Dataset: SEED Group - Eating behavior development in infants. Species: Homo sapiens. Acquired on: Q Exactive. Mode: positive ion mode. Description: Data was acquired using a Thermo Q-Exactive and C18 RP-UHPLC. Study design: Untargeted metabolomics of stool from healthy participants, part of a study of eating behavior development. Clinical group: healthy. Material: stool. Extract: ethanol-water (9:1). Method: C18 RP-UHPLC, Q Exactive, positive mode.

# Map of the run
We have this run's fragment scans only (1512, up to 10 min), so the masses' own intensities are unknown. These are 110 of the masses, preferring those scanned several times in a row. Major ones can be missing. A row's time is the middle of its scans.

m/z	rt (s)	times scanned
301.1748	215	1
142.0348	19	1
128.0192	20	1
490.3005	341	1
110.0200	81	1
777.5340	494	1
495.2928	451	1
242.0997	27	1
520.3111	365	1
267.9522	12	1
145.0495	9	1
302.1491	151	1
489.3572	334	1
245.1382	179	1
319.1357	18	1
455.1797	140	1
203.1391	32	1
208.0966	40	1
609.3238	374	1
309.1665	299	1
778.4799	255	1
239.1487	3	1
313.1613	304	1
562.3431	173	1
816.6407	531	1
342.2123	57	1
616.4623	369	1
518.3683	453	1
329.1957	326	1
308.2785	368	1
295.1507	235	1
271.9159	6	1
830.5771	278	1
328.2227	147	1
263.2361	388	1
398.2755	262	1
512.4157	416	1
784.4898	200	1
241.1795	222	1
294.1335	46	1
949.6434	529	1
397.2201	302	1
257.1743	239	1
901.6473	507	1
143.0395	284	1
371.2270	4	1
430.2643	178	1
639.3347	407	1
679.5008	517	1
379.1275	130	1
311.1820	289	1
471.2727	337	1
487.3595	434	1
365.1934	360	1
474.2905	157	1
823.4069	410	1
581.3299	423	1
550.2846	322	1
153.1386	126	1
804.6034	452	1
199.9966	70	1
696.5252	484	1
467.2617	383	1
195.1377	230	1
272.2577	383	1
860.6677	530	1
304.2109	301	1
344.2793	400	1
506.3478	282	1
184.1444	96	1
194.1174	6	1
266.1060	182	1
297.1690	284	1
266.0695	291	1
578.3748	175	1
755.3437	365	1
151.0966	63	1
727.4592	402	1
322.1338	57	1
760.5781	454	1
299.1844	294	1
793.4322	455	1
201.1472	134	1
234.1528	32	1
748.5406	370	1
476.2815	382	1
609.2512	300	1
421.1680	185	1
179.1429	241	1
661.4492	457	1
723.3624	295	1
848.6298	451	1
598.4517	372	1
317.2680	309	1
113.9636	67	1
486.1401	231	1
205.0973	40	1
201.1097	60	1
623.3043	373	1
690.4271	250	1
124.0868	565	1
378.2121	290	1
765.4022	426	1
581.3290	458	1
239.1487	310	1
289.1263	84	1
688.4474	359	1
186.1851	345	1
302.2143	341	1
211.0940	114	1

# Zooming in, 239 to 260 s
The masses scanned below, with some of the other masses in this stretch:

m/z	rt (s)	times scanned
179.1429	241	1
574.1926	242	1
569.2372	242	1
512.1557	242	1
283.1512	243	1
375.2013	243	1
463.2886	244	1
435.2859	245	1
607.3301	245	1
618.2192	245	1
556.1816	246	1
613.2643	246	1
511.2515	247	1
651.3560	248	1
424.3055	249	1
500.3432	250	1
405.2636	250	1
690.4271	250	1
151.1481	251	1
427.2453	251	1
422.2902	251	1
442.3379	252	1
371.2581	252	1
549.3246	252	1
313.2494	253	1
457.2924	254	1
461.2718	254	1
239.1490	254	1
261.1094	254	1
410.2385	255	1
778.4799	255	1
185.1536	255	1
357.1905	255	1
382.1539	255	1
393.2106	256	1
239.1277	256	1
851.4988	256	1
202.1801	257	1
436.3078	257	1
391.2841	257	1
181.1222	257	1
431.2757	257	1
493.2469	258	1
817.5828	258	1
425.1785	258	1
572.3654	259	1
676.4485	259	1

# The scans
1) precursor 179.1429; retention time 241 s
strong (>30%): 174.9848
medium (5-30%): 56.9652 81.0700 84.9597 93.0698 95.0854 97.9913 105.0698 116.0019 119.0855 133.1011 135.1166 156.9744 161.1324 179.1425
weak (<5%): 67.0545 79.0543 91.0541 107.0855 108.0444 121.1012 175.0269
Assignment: The ion is C12H19O+. Much of the strong signal is not assigned to this ion.

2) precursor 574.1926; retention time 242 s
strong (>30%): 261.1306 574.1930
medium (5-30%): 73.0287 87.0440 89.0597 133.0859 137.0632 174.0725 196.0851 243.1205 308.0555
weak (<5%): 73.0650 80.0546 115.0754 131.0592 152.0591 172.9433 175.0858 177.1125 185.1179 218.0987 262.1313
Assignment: Low-mass fragments fit 115.0754 C6H11O2+, 89.0597 C4H9O2+, 87.0440 C4H7O2+, 73.0650 C4H9O+, 73.0287 C3H5O2+. Often a marker: 89.0597 (polyethylene glycol unit); isomers are possible. No formula scored well. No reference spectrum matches.

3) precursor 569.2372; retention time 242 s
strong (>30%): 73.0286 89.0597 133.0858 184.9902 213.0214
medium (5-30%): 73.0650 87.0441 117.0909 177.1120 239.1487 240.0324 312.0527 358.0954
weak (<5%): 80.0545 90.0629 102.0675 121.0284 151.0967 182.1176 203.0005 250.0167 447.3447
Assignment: Low-mass fragments fit 117.0909 C6H13O2+, 89.0597 C4H9O2+, 87.0441 C4H7O2+, 73.0650 C4H9O+, 73.0286 C3H5O2+. Often a marker: 89.0597 (polyethylene glycol unit); isomers are possible. No formula scored well. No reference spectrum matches.

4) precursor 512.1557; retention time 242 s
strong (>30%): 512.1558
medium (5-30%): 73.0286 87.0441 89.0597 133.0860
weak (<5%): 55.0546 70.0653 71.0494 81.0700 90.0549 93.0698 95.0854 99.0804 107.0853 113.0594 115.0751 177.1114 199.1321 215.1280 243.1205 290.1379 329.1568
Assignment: Low-mass fragments fit 107.0853 C8H11+, 99.0804 C6H11O+, 95.0854 C7H11+, 93.0698 C7H9+, 90.0549 C3H8NO2+, 89.0597 C4H9O2+, 87.0441 C4H7O2+, 81.0700 C6H9+, 73.0286 C3H5O2+, 71.0494 C4H7O+, 70.0653 C4H8N+, 55.0546 C4H7+. Often a marker: 89.0597 (polyethylene glycol unit); isomers are possible. Candidate ion formulas, none certain: C23H30NO10S+ 0.13. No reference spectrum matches.

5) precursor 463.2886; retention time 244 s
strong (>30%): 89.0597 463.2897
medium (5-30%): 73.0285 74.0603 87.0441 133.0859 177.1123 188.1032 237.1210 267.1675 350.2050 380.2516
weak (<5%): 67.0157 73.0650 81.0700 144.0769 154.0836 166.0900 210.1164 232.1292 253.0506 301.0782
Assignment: C22H40N4NaO5+; most likely C22H40N4O5 as [M+Na]+. No structure assigned. (p = 0.82).
Peaks: 463.2897 C22H40N4NaO5+ precursor; 380.2516 C18H35N3NaO4+ (C4H5NO lost); 350.2050 C16H29N3NaO4+; 237.1210 C10H18N2NaO3+; 232.1292 C9H18N3O4+; 188.1032 C7H14N3O3+; 154.0836 C6H13NNaO2+; 144.0769 C5H10N3O2+; 87.0441 C4H7O2+; 81.0700 C6H9+; 74.0603 C3H8NO+; 73.0650 C4H9O+; 73.0285 C3H5O2+; 67.0157 C2H4NaO+

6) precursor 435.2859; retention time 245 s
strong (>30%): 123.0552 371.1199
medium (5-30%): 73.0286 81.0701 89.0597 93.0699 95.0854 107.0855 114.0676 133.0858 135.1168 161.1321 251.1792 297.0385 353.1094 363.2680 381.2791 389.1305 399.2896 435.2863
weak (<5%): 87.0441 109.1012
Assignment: Tentative composition C27H40NaO3+. Another ion of the same compound would help confirm this. Much of the strong signal is not assigned to this ion.

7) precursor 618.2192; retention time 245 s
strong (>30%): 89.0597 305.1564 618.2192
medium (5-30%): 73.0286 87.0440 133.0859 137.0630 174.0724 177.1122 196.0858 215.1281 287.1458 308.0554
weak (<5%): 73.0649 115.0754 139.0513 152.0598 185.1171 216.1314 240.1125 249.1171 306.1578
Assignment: Low-mass fragments fit 115.0754 C6H11O2+, 89.0597 C4H9O2+, 87.0440 C4H7O2+, 73.0649 C4H9O+, 73.0286 C3H5O2+. Often a marker: 89.0597 (polyethylene glycol unit); isomers are possible. No formula scored well. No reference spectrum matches.

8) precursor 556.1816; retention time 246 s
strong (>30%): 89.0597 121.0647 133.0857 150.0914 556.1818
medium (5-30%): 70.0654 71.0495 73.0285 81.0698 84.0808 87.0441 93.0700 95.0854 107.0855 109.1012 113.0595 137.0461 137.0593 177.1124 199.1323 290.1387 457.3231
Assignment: Candidate ion formulas, none certain: C28H30NO11+ 0.65. If C28H30NO11+: fragment formulas: 290.1387 C16H20NO4+, 199.1323 C11H19O3+, 177.1124 C8H17O4+, 150.0914 C9H12NO+, 137.0593 C8H9O2+, 121.0647 C8H9O+, 113.0595 C6H9O2+, 109.1012 C8H13+, 107.0855 C8H11+, 95.0854 C7H11+, 93.0700 C7H9+, 89.0597 C4H9O2+, 87.0441 C4H7O2+, 81.0698 C6H9+, 73.0285 C3H5O2+, 71.0495 C4H7O+. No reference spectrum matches.

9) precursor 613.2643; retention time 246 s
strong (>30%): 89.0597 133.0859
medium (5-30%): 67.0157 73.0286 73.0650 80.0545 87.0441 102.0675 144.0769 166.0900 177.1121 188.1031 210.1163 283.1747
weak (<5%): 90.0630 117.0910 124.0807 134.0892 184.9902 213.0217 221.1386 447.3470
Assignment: Low-mass fragments fit 144.0769 C5H10N3O2+, 89.0597 C4H9O2+, 87.0441 C4H7O2+, 73.0650 C4H9O+, 73.0286 C3H5O2+. Often a marker: 89.0597 (polyethylene glycol unit); isomers are possible. Candidate ion formulas, none certain: C27H42N4O10P+ 0.13. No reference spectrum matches.

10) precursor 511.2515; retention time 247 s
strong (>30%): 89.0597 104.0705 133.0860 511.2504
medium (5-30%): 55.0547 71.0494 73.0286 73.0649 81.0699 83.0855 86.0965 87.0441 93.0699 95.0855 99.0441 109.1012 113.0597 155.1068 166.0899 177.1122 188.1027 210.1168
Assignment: Low-mass fragments fit 155.1068 C9H15O2+, 113.0597 C6H9O2+, 109.1012 C8H13+, 104.0705 C4H10NO2+, 99.0441 C5H7O2+, 95.0855 C7H11+, 93.0699 C7H9+, 89.0597 C4H9O2+, 87.0441 C4H7O2+, 86.0965 C5H12N+, 83.0855 C6H11+, 81.0699 C6H9+, 73.0649 C4H9O+, 73.0286 C3H5O2+, 71.0494 C4H7O+, 55.0547 C4H7+. Often a marker: 89.0597 (polyethylene glycol unit); isomers are possible. No formula scored well. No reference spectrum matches.

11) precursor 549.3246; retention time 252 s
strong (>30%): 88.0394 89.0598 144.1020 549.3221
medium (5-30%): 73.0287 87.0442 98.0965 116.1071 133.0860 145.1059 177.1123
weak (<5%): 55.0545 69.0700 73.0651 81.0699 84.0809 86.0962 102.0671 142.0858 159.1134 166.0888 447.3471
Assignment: Low-mass fragments fit 144.1020 C7H14NO2+, 116.1071 C6H14NO+, 98.0965 C6H12N+, 89.0598 C4H9O2+, 88.0394 C3H6NO2+, 87.0442 C4H7O2+, 86.0962 C5H12N+, 84.0809 C5H10N+, 81.0699 C6H9+, 73.0651 C4H9O+, 73.0287 C3H5O2+, 69.0700 C5H9+, 55.0545 C4H7+. Often a marker: 89.0598 (polyethylene glycol unit); isomers are possible. No formula scored well. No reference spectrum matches.

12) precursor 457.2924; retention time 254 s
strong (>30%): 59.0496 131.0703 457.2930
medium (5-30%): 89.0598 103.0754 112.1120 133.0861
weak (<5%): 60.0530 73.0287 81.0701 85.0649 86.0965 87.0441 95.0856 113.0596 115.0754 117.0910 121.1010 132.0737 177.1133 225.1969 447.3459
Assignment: Low-mass fragments fit 131.0703 C6H11O3+, 117.0910 C6H13O2+, 113.0596 C6H9O2+, 112.1120 C7H14N+, 103.0754 C5H11O2+, 95.0856 C7H11+, 89.0598 C4H9O2+, 87.0441 C4H7O2+, 86.0965 C5H12N+, 81.0701 C6H9+, 73.0287 C3H5O2+, 59.0496 C3H7O+. Often a marker: 89.0598 (polyethylene glycol unit); isomers are possible. No formula scored well. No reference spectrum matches.

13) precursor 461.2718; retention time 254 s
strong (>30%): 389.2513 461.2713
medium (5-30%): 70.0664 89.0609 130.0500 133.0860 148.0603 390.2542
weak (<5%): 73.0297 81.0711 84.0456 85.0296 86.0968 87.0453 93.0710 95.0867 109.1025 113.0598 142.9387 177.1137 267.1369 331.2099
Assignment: C21H42NaO9+; most likely C21H42O9 as [M+Na]+. No structure assigned. A better scan would help confirm this. (p = 0.91).
Structure candidates for C21H42O9 [M+Na]+, most likely first: 35% CCCCCCOCCOCCOCCOCCOCCOCCOCCC(=O)O; 15% CC(O)COC(C)COC(C)COC(C)COC(C)COC(C)COCCC(=O)O; 50% none of these
Peaks: 461.2713 C21H42NaO9+ precursor; 389.2513 C18H38NaO7+ (C3H4O2 lost); 113.0598 C6H9O2+

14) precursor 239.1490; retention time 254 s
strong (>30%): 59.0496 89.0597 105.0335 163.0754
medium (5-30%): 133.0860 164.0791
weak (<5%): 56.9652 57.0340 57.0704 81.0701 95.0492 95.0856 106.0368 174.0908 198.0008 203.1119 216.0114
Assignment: Tentatively pentaethylene glycol, OCCOCCOCCOCCOCCO (C10H22O6, [M+H]+). (p = 0.52).
Structure candidates for C10H22O6 [M+H]+, most likely first: 52% pentaethylene glycol, OCCOCCOCCOCCOCCO; 48% none of these
Peaks: 105.0335 C7H5O+; 89.0597 C4H9O2+; 59.0496 C3H7O+

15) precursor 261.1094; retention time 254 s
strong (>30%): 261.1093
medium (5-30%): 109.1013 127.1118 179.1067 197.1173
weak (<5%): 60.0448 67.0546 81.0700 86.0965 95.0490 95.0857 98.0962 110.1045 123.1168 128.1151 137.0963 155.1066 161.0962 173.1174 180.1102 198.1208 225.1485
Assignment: C13H18NaO4+; most likely C13H18O4 as [M+Na]+. No structure assigned. (p = 0.88). Class: Benzene and substituted derivatives. Another ion of the same compound would help confirm this.
Peaks: 261.1093 C13H18NaO4+ precursor; 197.1173 C11H17O3+ (C2HNaO lost); 179.1067 C11H15O2+ (C2H3NaO2 lost); 173.1174 C9H17O3+ (C4HNaO lost); 161.0962 C11H13O+; 155.1066 C9H15O2+; 137.0963 C9H13O+; 127.1118 C8H15O+; 123.1168 C9H15+; 109.1013 C8H13+; 95.0857 C7H11+; 95.0490 C6H7O+; 81.0700 C6H9+; 67.0546 C5H7+

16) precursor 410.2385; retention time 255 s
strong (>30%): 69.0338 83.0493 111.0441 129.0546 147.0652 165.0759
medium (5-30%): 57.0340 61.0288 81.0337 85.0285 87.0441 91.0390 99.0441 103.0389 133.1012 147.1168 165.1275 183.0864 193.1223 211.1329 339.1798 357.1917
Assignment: Tentative composition C18H36NO9+. (p = 0.80).
Peaks: 357.1917 C18H29O7+ (2 H2O + NH3 lost); 339.1798 C18H27O6+; 211.1329 C12H19O3+; 193.1223 C12H17O2+; 183.0864 C6H15O6+; 165.1275 C11H17O+; 165.0759 C6H13O5+; 147.1168 C11H15+; 147.0652 C6H11O4+; 129.0546 C6H9O3+; 111.0441 C6H7O2+; 103.0389 C4H7O3+; 99.0441 C5H7O2+; 91.0390 C3H7O3+; 87.0441 C4H7O2+; 85.0285 C4H5O2+; 83.0493 C5H7O+; 81.0337 C5H5O+; 69.0338 C4H5O+; 61.0288 C2H5O2+; 57.0340 C3H5O+

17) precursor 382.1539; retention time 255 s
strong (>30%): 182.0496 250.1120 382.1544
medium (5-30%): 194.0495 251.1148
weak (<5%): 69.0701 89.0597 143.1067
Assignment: Likely CSc1nc(NCC=C(C)C)c2ncn(C3OC(CO)C(O)C3O)c2n1 (C16H23N5O4S, [M+H]+). (p = 0.75). Class: Purine nucleosides.
Structure candidates for C16H23N5O4S [M+H]+, most likely first: 75% CSc1nc(NCC=C(C)C)c2ncn(C3OC(CO)C(O)C3O)c2n1; 25% none of these
Peaks: 382.1544 C16H24N5O4S+ precursor; 250.1120 C11H16N5S+; 194.0495 C7H8N5S+; 182.0496 C6H8N5S+

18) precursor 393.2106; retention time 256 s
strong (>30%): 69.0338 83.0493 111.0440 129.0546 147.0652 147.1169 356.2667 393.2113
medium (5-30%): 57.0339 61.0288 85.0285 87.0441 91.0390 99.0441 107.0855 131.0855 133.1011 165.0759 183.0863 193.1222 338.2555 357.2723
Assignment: Tentative composition C18H33O9+. Another ion of the same compound would help confirm this. (p = 0.64).
Peaks: 393.2113 C18H33O9+ precursor; 193.1222 C12H17O2+; 183.0863 C6H15O6+; 165.0759 C6H13O5+; 147.1169 C11H15+; 147.0652 C6H11O4+; 131.0855 C10H11+; 129.0546 C6H9O3+; 111.0440 C6H7O2+; 107.0855 C8H11+; 99.0441 C5H7O2+; 91.0390 C3H7O3+; 87.0441 C4H7O2+; 85.0285 C4H5O2+; 83.0493 C5H7O+; 69.0338 C4H5O+; 61.0288 C2H5O2+; 57.0339 C3H5O+

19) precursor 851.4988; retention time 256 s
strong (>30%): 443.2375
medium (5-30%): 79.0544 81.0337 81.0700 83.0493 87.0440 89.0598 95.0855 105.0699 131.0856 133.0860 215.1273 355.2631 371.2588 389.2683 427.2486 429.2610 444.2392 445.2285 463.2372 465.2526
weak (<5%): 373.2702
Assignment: Low-mass fragments fit 131.0856 C10H11+, 105.0699 C8H9+, 95.0855 C7H11+, 89.0598 C4H9O2+, 87.0440 C4H7O2+, 83.0493 C5H7O+, 81.0700 C6H9+, 81.0337 C5H5O+, 79.0544 C6H7+. No formula scored well. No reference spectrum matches.

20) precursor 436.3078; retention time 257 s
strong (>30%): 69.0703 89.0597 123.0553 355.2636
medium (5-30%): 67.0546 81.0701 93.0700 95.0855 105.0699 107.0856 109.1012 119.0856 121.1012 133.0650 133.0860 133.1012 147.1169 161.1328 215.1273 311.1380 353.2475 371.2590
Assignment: Low-mass fragments fit 161.1328 C12H17+, 147.1169 C11H15+, 123.0553 C6H7N2O+, 121.1012 C9H13+, 119.0856 C9H11+, 109.1012 C8H13+, 107.0856 C8H11+, 105.0699 C8H9+, 95.0855 C7H11+, 93.0700 C7H9+, 89.0597 C4H9O2+, 81.0701 C6H9+, 69.0703 C5H9+, 67.0546 C5H7+. Often a marker: 89.0597 (polyethylene glycol unit); isomers are possible. No formula scored well. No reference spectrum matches.

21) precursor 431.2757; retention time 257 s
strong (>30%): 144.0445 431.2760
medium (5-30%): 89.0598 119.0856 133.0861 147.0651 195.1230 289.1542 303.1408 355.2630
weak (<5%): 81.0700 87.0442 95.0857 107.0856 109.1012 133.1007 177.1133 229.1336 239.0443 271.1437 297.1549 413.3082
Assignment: Tentative composition C24H40NaO5+. A better scan would help confirm this.

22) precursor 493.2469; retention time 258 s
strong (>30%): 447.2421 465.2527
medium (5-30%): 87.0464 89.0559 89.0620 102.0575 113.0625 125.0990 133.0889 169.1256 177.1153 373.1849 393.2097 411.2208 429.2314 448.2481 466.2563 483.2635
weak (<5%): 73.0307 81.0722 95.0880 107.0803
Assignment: Neutral losses: CO to 465.2527, CH2O2 to 447.2421, CH2O2 + H2O to 429.2314. No formula scored well. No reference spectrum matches.

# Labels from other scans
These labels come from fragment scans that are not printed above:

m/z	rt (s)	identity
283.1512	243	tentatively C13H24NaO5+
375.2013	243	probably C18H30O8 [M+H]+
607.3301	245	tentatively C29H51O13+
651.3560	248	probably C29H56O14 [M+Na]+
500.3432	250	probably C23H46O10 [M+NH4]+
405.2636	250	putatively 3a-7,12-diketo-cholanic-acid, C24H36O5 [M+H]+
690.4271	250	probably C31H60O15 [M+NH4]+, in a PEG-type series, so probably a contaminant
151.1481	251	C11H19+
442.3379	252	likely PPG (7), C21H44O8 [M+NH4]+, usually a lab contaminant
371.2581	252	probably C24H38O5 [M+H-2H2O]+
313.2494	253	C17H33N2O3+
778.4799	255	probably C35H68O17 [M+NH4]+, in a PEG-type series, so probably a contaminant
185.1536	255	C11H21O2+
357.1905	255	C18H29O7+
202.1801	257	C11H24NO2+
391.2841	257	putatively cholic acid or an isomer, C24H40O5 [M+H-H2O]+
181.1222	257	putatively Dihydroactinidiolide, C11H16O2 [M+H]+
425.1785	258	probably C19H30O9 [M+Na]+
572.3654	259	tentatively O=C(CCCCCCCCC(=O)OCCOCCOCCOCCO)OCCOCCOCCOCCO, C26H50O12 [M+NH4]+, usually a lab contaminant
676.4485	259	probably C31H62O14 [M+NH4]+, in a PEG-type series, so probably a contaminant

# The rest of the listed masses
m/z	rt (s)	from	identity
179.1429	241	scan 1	probably C12H19O+ (the spectrum may be mixed)
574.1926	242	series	probably a PEG-type polymer or detergent, one of a series 44.026 Da apart in neutral mass
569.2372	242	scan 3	unlabelled
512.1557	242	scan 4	unlabelled
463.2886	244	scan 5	probably C22H40N4O5 [M+Na]+
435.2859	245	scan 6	tentatively C27H40NaO3+ (the spectrum may be mixed)
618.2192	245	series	probably a PEG-type polymer or detergent, one of a series 44.026 Da apart in neutral mass
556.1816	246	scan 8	unlabelled
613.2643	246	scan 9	unlabelled
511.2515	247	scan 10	unlabelled
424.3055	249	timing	probably [M+NH4]+ of the molecule that gives 371.2581 (C24H38O5)
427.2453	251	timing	probably [M+Na]+ of the molecule that gives 405.2636 (putatively 3a-7,12-diketo-cholanic-acid)
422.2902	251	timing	probably [M+NH4]+ of the molecule that gives 405.2636 (putatively 3a-7,12-diketo-cholanic-acid)
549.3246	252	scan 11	unlabelled
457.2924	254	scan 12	unlabelled
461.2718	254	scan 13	probably C21H42O9 [M+Na]+
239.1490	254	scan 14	tentatively pentaethylene glycol, C10H22O6 [M+H]+, usually a lab contaminant
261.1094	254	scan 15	probably C13H18O4 [M+Na]+
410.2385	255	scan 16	tentatively C18H36NO9+
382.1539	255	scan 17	likely CSc1nc(NCC=C(C)C)c2ncn(C3OC(CO)C(O)C3O)c2n1, C16H23N5O4S [M+H]+
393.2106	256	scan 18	tentatively C18H33O9+
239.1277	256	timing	probably [M+H]+ of the molecule that gives 261.1094 (C13H18O4)
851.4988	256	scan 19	unlabelled
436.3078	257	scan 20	unlabelled
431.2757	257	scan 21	tentatively C24H40NaO5+
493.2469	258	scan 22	unlabelled
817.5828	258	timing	probably [2M+H]+ of the molecule that gives 391.2841 (putatively cholic acid or an isomer)

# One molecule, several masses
- At 250 s, 3 masses probably come from one molecule, putatively 3a-7,12-diketo-cholanic-acid (C24H36O5): 405.2636 [M+H]+, 427.2453 [M+Na]+ and 422.2902 [M+NH4]+.
- At 252 s, 2 masses probably come from one molecule, C24H38O5: 371.2581 [M+H-2H2O]+ and 424.3055 [M+NH4]+.
- At 254 s, 2 masses probably come from one molecule, C13H18O4: 261.1094 [M+Na]+ and 239.1277 [M+H]+.
- At 257 s, 2 masses probably come from one molecule, putatively cholic acid or an isomer (C24H40O5): 391.2841 [M+H-H2O]+ and 817.5828 [2M+H]+.